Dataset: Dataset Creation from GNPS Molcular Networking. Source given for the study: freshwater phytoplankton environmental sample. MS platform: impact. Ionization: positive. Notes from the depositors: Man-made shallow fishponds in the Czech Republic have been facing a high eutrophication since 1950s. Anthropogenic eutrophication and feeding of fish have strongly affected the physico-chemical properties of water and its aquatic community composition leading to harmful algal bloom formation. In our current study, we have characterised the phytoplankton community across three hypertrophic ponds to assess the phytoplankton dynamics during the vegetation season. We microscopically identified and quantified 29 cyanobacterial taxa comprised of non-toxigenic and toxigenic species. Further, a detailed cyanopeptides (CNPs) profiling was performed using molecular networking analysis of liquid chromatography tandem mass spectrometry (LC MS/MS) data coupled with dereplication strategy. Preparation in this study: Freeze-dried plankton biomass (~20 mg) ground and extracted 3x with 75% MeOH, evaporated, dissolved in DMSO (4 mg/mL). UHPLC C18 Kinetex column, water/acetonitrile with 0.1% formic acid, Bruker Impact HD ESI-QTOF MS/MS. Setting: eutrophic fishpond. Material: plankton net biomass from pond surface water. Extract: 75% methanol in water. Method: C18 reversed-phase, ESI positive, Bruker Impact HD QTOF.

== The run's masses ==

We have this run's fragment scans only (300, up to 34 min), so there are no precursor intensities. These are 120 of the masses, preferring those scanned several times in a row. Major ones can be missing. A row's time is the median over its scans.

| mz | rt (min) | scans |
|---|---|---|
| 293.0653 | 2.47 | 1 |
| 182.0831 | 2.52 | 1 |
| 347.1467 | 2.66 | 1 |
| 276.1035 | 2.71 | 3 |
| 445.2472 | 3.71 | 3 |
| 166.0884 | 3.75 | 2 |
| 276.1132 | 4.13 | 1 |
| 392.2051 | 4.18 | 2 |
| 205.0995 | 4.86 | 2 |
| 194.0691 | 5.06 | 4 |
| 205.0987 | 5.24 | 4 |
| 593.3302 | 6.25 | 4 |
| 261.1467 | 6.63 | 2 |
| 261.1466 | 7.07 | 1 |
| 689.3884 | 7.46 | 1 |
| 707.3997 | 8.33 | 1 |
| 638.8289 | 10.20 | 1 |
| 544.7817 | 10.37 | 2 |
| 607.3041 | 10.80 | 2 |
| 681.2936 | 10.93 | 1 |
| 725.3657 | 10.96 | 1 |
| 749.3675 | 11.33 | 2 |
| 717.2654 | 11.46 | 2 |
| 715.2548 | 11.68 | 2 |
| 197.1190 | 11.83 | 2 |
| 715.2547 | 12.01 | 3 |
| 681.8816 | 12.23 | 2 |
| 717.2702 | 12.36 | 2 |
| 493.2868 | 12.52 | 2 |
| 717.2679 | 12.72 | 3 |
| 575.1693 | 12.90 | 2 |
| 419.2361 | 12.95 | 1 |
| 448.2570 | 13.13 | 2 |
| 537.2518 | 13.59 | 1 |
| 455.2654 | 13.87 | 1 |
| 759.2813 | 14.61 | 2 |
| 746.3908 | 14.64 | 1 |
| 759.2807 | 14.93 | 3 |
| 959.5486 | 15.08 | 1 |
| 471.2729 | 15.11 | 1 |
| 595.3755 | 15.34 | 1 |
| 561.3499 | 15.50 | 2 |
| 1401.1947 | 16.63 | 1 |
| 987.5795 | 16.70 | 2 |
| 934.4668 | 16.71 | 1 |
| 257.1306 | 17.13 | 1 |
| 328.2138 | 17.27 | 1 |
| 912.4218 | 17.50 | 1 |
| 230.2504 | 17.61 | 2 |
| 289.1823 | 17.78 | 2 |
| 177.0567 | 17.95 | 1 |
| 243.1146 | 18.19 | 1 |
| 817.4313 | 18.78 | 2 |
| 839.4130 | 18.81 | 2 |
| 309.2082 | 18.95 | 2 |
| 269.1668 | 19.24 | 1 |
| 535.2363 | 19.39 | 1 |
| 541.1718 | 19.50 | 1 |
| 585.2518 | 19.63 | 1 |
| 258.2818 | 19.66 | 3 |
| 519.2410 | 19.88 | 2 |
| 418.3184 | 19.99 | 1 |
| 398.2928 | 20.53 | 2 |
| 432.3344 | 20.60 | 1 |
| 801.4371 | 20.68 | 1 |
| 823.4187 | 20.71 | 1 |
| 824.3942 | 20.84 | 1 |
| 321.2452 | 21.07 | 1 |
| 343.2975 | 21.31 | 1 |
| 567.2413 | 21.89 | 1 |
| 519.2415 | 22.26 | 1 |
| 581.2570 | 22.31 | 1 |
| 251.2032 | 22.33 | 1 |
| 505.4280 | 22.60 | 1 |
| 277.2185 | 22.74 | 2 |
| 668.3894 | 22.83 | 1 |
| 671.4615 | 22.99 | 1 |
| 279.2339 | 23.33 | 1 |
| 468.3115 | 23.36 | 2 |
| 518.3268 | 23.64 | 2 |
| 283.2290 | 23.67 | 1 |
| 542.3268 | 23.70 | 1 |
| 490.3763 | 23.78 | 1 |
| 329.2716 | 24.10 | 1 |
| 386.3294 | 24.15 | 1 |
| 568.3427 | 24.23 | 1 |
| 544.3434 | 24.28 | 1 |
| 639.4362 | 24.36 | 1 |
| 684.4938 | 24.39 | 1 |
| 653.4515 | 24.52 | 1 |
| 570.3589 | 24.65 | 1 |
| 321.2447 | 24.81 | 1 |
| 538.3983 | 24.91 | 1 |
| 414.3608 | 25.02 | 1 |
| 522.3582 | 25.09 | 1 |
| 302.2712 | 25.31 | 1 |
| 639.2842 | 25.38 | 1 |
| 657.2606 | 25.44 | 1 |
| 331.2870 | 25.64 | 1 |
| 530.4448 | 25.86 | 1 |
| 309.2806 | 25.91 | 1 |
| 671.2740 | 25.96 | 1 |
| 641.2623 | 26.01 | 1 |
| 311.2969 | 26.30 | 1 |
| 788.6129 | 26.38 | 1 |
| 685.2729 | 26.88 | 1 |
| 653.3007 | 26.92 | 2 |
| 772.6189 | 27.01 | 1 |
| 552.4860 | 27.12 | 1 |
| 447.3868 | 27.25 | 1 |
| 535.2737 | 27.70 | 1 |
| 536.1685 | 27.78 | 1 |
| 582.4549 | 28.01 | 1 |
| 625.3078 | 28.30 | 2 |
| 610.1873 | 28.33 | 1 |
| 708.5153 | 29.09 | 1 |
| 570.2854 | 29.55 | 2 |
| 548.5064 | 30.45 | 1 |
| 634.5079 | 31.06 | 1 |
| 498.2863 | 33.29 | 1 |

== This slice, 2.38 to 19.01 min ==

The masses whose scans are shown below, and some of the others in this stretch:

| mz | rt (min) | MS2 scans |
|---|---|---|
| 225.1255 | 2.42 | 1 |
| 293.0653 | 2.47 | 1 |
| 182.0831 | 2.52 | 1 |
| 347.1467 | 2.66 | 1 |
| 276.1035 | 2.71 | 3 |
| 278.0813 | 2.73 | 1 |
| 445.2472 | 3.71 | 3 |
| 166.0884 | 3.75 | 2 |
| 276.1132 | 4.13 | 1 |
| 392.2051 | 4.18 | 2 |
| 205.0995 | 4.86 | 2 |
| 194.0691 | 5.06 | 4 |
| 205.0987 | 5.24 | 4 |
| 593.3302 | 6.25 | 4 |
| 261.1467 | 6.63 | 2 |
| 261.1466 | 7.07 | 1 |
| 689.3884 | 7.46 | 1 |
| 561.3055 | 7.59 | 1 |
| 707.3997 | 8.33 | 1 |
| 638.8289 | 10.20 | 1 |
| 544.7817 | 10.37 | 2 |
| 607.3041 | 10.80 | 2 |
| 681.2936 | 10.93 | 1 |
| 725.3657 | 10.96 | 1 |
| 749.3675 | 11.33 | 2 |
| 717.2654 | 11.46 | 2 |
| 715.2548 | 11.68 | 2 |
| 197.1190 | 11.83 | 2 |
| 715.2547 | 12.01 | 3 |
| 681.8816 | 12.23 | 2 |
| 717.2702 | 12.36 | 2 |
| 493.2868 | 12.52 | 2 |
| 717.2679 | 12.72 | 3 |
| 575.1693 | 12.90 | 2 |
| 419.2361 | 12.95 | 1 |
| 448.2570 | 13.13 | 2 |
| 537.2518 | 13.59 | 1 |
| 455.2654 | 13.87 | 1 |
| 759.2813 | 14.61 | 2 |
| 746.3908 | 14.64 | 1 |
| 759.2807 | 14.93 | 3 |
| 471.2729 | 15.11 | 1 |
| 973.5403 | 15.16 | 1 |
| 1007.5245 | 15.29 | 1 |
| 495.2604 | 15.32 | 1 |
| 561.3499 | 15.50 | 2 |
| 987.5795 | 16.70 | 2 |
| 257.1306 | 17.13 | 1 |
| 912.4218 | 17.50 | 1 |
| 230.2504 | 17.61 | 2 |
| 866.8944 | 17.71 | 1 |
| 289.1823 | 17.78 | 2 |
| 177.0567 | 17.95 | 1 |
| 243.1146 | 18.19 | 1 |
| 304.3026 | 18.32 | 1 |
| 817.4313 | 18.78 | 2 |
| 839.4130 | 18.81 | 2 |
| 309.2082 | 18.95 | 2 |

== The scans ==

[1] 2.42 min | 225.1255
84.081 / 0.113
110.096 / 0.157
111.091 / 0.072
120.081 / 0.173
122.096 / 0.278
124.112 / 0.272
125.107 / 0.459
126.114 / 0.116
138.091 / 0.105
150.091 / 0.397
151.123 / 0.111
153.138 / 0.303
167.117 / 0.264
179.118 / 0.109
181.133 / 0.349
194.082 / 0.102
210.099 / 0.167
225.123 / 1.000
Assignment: Best ion formula, uncertain: C11H17N2O3+.
Peaks:
225.123 C11H17N2O3+ precursor
194.082 C10H12NO3+ (CH5N lost)
181.133 C10H17N2O+ (CO2 lost)
179.118 C10H15N2O+ (CH2O2 lost)
167.117 C9H15N2O+ (C2H2O2 lost)
153.138 C9H17N2+ (C2O3 lost)
151.123 C9H15N2+ (C2H2O3 lost)
150.091 C9H12NO+ (C2H5NO2 lost)
138.091 C8H12NO+ (C3H5NO2 lost)
125.107 C7H13N2+
124.112 C8H14N+
122.096 C8H12N+
120.081 C8H10N+
111.091 C6H11N2+
110.096 C7H12N+
84.081 C5H10N+

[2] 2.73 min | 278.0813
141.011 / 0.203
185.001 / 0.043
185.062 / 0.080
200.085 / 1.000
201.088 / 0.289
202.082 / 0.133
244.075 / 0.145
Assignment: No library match. Tentative formulas, best first: C9H16N3O5S+ 0.09.

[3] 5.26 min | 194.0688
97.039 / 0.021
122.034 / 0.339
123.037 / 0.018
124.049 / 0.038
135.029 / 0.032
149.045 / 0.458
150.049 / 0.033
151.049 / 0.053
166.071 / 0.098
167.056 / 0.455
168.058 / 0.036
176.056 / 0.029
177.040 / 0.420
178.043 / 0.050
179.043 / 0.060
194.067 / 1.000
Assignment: C7H8N5O2+; most likely C7H7N5O2 as [M+H]+. No structure assigned. Class: Pteridines and derivatives.
Peaks:
194.067 C7H8N5O2+ precursor
177.040 C7H5N4O2+ (NH3 lost)
176.056 C7H6N5O+ (H2O lost)
167.056 C6H7N4O2+ (HCN lost)
166.071 C6H8N5O+ (CO lost)
149.045 C6H5N4O+ (CH3NO lost)
135.029 C5H3N4O+ (C2H5NO lost)
124.049 C5H6N3O+ (C2H2N2O lost)
122.034 C5H4N3O+ (C2H4N2O lost)
97.039 C4H5N2O+ (C3H3N3O lost)

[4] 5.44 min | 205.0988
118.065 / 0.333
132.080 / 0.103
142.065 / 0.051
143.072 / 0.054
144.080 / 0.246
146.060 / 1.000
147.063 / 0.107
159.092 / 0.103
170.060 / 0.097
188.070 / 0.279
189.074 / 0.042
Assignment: Tryptophan, C11H12N2O2, [M+H]+, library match (level 2). SMILES NC(Cc1c[nH]c2ccccc12)C(=O)O. (Indoles and derivatives).
Peaks:
188.070 C11H10NO2+ (NH3 lost)
170.060 C11H8NO+ (H2O + NH3 lost)
159.092 C10H11N2+ tryptophan immonium
146.060 C9H8NO+ (C2H5NO lost)
144.080 C10H10N+ (CH3NO2 lost)
142.065 C10H8N+ (CH5NO2 lost)
132.080 C9H10N+ (C2H3NO2 lost)
118.065 C8H8N+ (C3H5NO2 lost)

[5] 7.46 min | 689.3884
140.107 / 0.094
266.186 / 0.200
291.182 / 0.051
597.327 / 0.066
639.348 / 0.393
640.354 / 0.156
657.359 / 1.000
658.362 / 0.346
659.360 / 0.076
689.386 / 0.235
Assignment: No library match. Tentative formulas, best first: C33H57N2O13+ 0.12. Precursor loses CH4O to 657.359.

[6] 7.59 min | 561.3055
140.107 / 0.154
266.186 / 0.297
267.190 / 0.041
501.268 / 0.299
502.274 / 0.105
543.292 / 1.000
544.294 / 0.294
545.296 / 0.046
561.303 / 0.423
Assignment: C27H41N6O7+; most likely C27H40N6O7 as [M+H]+. No structure assigned. Class: Carboxylic acids and derivatives.
Peaks:
561.303 C27H41N6O7+ precursor
543.292 C27H39N6O6+ (H2O lost)
501.268 C26H37N4O6+ (CH4N2O lost)
266.186 C14H24N3O2+
140.107 C8H14NO+

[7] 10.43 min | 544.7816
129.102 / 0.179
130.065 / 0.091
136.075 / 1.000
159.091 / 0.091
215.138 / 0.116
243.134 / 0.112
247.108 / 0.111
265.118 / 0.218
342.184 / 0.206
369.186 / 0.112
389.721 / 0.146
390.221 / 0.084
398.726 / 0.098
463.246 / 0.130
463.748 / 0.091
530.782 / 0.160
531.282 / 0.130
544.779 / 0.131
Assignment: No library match. No confident formula. Small ions: 130.065 C9H8N+.

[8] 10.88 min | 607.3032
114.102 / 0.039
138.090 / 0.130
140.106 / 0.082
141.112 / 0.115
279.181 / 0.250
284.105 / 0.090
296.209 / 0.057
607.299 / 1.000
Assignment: The ion is C29H44ClN6O6+. Class: Carboxylic acids and derivatives.
Peaks:
607.299 C29H44ClN6O6+ precursor
141.112 C6H13N4+
140.106 C8H14NO+
138.090 C8H12NO+
114.102 C5H12N3+

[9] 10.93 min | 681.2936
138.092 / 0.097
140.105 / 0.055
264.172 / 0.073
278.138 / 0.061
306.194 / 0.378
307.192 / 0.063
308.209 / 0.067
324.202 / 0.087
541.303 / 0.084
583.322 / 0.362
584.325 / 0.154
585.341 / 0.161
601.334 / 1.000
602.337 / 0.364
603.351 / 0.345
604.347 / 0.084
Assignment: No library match. No confident formula. Precursor loses SO3 to 601.334. Small ions: 138.092 C8H12NO+.

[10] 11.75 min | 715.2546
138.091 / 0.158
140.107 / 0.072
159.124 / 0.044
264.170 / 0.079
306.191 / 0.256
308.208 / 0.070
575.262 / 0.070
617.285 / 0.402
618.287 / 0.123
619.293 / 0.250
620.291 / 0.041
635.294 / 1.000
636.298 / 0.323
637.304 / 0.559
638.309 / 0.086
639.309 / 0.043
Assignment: C30H44ClN6O10S+; most likely C30H43ClN6O10S as [M+H]+. No structure assigned. Class: Carboxylic acids and derivatives.
Peaks:
635.294 C30H44ClN6O7+ (SO3 lost)
159.124 C6H15N4O+
140.107 C8H14NO+
138.091 C8H12NO+
Ranked candidates for C30H43ClN6O10S [M+H]+:
0.13 CC(C)CC(NC(=O)C(O)Cc1ccc(O)c(Cl)c1)C(=O)N1C(C(=O)NC2CCCN(C(=N)N)C2O)CC2C=CC(OS(=O)(=O)O)CC21 (in silico)
0.05 CCC(C)C(NC(=O)C(O)Cc1ccc(O)c(Cl)c1)C(=O)N1C(C(=O)NC2CCCN(C(=N)N)C2O)CC2C=CC(OS(=O)(=O)O)CC21 (in silico)
0.82 something else

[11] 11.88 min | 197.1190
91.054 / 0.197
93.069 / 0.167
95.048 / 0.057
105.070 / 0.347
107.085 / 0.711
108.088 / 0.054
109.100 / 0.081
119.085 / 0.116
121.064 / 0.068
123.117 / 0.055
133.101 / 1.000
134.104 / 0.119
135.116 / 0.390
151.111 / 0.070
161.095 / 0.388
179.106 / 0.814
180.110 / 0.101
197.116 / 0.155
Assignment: C11H16O3, seen as [M+H]+. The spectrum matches Loliolide, C12=CC(=O)OC1(C)CC(O)CC2(C)C (MSI level 2). Belongs to Organoheterocyclic compounds / Benzofurans.
Peaks:
197.116 C11H17O3+ precursor
179.106 C11H15O2+ (H2O lost)
161.095 C11H13O+ (2 H2O lost)
151.111 C10H15O+ (CH2O2 lost)
135.116 C10H15+ (CH2O3 lost)
133.101 C10H13+ (CH2O2 + H2O lost)
123.117 C9H15+ (C2H2O3 lost)
121.064 C8H9O+ (C3H8O2 lost)
119.085 C9H11+ (C2H6O3 lost)
109.100 C8H13+ (C3H4O3 lost)
107.085 C8H11+ (C3H6O3 lost)
105.070 C8H9+ (C3H8O3 lost)
95.048 C6H7O+
93.069 C7H9+
91.054 C7H7+

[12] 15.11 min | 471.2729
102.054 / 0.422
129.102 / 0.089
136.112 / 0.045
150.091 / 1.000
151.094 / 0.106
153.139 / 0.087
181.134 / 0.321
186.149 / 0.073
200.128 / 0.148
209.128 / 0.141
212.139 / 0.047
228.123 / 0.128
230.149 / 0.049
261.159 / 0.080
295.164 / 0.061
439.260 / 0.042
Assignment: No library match. Tentative formulas, best first: C23H39N2O8+ 0.27. Small ions: 153.139 C9H17N2+, 102.054 C4H8NO2+.

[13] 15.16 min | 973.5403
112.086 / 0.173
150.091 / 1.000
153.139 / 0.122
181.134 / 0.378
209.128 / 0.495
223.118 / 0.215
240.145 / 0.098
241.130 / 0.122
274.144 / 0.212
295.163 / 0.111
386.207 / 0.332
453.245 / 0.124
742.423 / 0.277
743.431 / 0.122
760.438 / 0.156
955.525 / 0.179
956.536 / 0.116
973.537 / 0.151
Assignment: [M+H]+ of C46H72N10O13; a weak lead is Micropeptin 973, CCCCC(=O)NC(CCC(=O)O)C(=O)NC1C(=O)NC(CCCNC(=N)N)C(=O)NC2CCC(O)N(C2=O)C(CC(C)C)C(=O)N(C)C(Cc2ccc(O)cc2)C(=O)NC(C(C)C)C(=O)OC1C or something close to it. Class: Peptidomimetics.
Peaks:
973.537 C46H73N10O13+ precursor
955.525 C46H71N10O12+ (H2O lost)
209.128 C11H17N2O2+
181.134 C10H17N2O+
153.139 C9H17N2+
150.091 C9H12NO+
112.086 C5H10N3+
Ranked candidates for C46H72N10O13 [M+H]+:
0.23 Micropeptin 973, CCCCC(=O)NC(CCC(=O)O)C(=O)NC1C(=O)NC(CCCNC(=N)N)C(=O)NC2CCC(O)N(C2=O)C(CC(C)C)C(=O)N(C)C(Cc2ccc(O)cc2)C(=O)NC(C(C)C)C(=O)OC1C
0.20 Cyanopeptolin 972, CCCCCC(=O)NC(CC(=O)O)C(=O)NC1C(=O)NC(CCCN=C(N)N)C(=O)NC2CCC(O)N(C2=O)C(CC(C)C)C(=O)N(C)C(Cc2ccc(O)cc2)C(=O)NC(C(C)C)C(=O)OC1C
0.57 something else

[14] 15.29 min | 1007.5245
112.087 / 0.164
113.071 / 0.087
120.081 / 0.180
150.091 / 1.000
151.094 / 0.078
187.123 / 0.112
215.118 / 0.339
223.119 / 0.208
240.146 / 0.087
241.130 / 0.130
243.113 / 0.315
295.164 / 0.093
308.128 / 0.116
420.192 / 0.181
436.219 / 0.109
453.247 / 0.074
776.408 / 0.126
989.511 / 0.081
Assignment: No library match. No confident formula. Small ions: 120.081 C8H10N+, 113.071 C5H9N2O+.

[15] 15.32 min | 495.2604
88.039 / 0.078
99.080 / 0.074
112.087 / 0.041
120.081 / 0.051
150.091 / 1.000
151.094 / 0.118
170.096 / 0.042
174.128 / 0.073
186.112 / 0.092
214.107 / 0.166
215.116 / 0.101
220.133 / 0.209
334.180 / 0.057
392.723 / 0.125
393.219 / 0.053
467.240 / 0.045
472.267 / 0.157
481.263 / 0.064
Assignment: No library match. No confident formula. Small ions: 120.081 C8H10N+, 88.039 C3H6NO2+.

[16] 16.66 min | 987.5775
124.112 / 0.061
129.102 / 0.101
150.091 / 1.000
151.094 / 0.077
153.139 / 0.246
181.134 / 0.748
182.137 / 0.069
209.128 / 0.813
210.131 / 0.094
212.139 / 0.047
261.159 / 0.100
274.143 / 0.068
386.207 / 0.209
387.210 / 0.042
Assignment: Best ion formula, uncertain: C49H79N8O13+.
Peaks:
274.143 C16H20NO3+
261.159 C15H21N2O2+
212.139 C10H18N3O2+
209.128 C11H17N2O2+
181.134 C10H17N2O+
153.139 C9H17N2+
150.091 C9H12NO+
129.102 C6H13N2O+
124.112 C8H14N+

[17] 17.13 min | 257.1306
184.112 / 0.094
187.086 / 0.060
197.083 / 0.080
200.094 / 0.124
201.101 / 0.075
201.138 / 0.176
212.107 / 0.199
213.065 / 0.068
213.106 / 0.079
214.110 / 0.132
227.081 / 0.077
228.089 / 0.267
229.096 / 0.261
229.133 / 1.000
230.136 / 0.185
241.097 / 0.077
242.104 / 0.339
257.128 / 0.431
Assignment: The ion is C15H17N2O2+.
Peaks:
257.128 C15H17N2O2+ precursor
241.097 C14H13N2O2+ (CH4 lost)
229.133 C14H17N2O+ (CO lost)
229.096 C13H13N2O2+ (C2H4 lost)
227.081 C13H11N2O2+ (C2H6 lost)
213.065 C12H9N2O2+ (C3H8 lost)
212.107 C14H14NO+ (CH3NO lost)
201.138 C13H17N2+ (C2O2 lost)
201.101 C12H13N2O+ (C3H4O lost)
187.086 C11H11N2O+ (C4H6O lost)
184.112 C13H14N+ (C2H3NO2 lost)

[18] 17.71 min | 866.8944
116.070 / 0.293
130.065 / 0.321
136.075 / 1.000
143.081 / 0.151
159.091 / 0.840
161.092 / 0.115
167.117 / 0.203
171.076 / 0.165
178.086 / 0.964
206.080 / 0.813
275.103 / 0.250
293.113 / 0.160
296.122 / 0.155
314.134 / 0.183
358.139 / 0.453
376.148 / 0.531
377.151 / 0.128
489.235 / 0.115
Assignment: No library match. No confident formula. Small ions: 130.065 C9H8N+, 116.070 C5H10NO2+.

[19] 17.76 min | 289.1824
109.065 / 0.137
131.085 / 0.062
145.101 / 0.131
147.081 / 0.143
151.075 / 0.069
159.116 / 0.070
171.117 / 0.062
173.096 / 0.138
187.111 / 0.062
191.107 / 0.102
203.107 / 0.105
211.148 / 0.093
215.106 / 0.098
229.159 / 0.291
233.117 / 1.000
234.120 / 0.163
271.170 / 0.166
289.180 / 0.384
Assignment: The ion is C18H25O3+.
Peaks:
289.180 C18H25O3+ precursor
271.170 C18H23O2+ (H2O lost)
233.117 C14H17O3+ (C4H8 lost)
229.159 C16H21O+ (C2H4O2 lost)
215.106 C14H15O2+ (C4H10O lost)
211.148 C16H19+ (C2H6O3 lost)
203.107 C13H15O2+ (C5H10O lost)
191.107 C12H15O2+ (C6H10O lost)
187.111 C13H15O+
173.096 C12H13O+
171.117 C13H15+
159.116 C12H15+
151.075 C9H11O2+
147.081 C10H11O+
145.101 C11H13+
131.085 C10H11+
109.065 C7H9O+

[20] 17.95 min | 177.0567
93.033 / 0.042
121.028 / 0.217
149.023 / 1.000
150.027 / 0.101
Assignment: The ion is C10H9O3+.
Peaks:
149.023 C8H5O3+ (C2H4 lost)
121.028 C7H5O2+ (C3H4O lost)
93.033 C6H5O+ (C4H4O2 lost)
Ranked candidates for C10H10O4 [M+H-H2O]+:
0.35 Monoethyl phthalate, CCOC(=O)c1ccccc1C(=O)O
0.65 something else

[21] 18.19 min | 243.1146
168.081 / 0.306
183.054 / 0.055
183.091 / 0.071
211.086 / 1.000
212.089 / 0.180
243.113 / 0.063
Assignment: C14H15N2O2+; most likely C14H14N2O2 as [M+H]+. No structure assigned.
Peaks:
243.113 C14H15N2O2+ precursor
211.086 C13H11N2O+ (CH4O lost)
183.091 C12H11N2+ (C2H4O2 lost)
183.054 C11H7N2O+ (C3H8O lost)
168.081 C12H10N+ (C2H5NO2 lost)

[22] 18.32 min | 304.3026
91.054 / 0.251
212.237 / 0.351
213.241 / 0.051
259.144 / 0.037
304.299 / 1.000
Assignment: [M]+ of C21H38N: Benzododecinium, CCCCCCCCCCCC[N+](C)(C)Cc1ccccc1, or an isomer much like it. Class: Benzene and substituted derivatives.
Peaks:
304.299 C21H38N+ precursor
212.237 C14H30N+ (C7H8 lost)
91.054 C7H7+

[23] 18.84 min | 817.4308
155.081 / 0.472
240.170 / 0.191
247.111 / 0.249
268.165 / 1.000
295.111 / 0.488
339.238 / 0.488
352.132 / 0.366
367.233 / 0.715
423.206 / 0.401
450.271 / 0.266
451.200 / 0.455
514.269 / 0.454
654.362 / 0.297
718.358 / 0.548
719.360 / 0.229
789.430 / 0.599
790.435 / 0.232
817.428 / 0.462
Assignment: C39H61N8O9S+; most likely C39H60N8O9S as [M+H]+. No structure assigned. Class: Carboxylic acids and derivatives.
Peaks:
817.428 C39H61N8O9S+ precursor
789.430 C38H61N8O8S+ (CO lost)
718.358 C34H52N7O8S+ (C5H9NO lost)
268.165 C13H22N3O3+
240.170 C12H22N3O2+
155.081 C7H11N2O2+

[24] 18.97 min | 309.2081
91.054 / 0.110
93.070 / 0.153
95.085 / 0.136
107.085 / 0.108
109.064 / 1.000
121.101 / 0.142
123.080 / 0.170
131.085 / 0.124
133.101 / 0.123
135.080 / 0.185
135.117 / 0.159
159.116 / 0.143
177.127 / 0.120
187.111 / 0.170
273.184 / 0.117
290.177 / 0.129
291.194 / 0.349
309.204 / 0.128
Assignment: The ion is C18H29O4+.
Peaks:
309.204 C18H29O4+ precursor
291.194 C18H27O3+ (H2O lost)
273.184 C18H25O2+ (2 H2O lost)
177.127 C12H17O+
159.116 C12H15+
135.117 C10H15+
135.080 C9H11O+
133.101 C10H13+
131.085 C10H11+
123.080 C8H11O+
121.101 C9H13+
109.064 C7H9O+
107.085 C8H11+
95.085 C7H11+
93.070 C7H9+
91.054 C7H7+

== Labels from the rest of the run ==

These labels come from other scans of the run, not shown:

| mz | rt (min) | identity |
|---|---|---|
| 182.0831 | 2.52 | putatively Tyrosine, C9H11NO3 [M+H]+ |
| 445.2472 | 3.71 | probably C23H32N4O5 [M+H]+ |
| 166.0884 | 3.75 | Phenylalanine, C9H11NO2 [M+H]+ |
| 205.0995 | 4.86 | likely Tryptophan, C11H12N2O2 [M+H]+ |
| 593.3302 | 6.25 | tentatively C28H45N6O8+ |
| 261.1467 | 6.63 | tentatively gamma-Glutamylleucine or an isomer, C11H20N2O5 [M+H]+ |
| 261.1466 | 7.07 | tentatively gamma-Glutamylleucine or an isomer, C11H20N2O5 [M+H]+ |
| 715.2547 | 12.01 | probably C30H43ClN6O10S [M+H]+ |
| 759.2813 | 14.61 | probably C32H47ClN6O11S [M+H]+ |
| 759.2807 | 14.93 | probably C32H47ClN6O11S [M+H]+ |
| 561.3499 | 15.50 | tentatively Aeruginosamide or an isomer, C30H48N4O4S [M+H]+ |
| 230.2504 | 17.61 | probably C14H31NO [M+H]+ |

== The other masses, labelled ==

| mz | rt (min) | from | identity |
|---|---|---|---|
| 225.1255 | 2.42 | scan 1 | tentatively C11H17N2O3+ |
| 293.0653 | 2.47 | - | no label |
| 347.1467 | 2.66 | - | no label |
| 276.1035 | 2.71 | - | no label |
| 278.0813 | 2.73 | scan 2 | no label |
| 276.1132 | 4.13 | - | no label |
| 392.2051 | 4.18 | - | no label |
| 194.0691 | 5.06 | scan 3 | probably C7H7N5O2 [M+H]+ |
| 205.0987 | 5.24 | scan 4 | putatively Tryptophan, C11H12N2O2 [M+H]+ |
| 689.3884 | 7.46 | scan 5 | no label |
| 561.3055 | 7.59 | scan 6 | probably C27H40N6O7 [M+H]+ |
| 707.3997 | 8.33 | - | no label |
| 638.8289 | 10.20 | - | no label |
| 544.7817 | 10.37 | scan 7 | no label |
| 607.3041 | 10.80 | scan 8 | C29H44ClN6O6+ |
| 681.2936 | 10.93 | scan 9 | no label |
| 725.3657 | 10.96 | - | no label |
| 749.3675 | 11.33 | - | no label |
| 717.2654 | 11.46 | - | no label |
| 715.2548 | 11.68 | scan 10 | probably C30H43ClN6O10S [M+H]+ |
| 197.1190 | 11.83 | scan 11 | putatively Loliolide, C11H16O3 [M+H]+ |
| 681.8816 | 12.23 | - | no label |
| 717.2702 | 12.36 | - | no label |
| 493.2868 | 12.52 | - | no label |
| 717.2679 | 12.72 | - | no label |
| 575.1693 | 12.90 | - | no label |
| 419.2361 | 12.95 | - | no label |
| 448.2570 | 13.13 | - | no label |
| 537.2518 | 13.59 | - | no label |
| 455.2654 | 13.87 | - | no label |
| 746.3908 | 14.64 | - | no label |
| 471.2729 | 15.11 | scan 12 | no label |
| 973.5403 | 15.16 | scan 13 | tentatively Micropeptin 973 or an isomer, C46H72N10O13 [M+H]+ |
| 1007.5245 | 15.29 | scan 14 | no label |
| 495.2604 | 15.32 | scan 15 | no label |
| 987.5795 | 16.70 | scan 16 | tentatively C49H79N8O13+ |
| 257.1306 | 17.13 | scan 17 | C15H17N2O2+ |
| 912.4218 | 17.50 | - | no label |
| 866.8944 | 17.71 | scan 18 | no label |
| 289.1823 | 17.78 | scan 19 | C18H25O3+ |
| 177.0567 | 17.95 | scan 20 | C10H9O3+ |
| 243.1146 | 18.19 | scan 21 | probably C14H14N2O2 [M+H]+ |
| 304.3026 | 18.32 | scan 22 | Benzododecinium or an isomer, C21H38N [M]+, usually a lab contaminant |
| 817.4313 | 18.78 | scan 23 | probably C39H60N8O9S [M+H]+ |
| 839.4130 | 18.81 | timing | probably [M+Na]+ of the molecule that gives 817.4313 (C39H60N8O9S) |
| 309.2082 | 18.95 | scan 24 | C18H29O4+ |

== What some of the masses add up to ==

- At 18.78 min, 2 masses probably come from one molecule, C39H60N8O9S: 817.4313 [M+H]+ and 839.4130 [M+Na]+.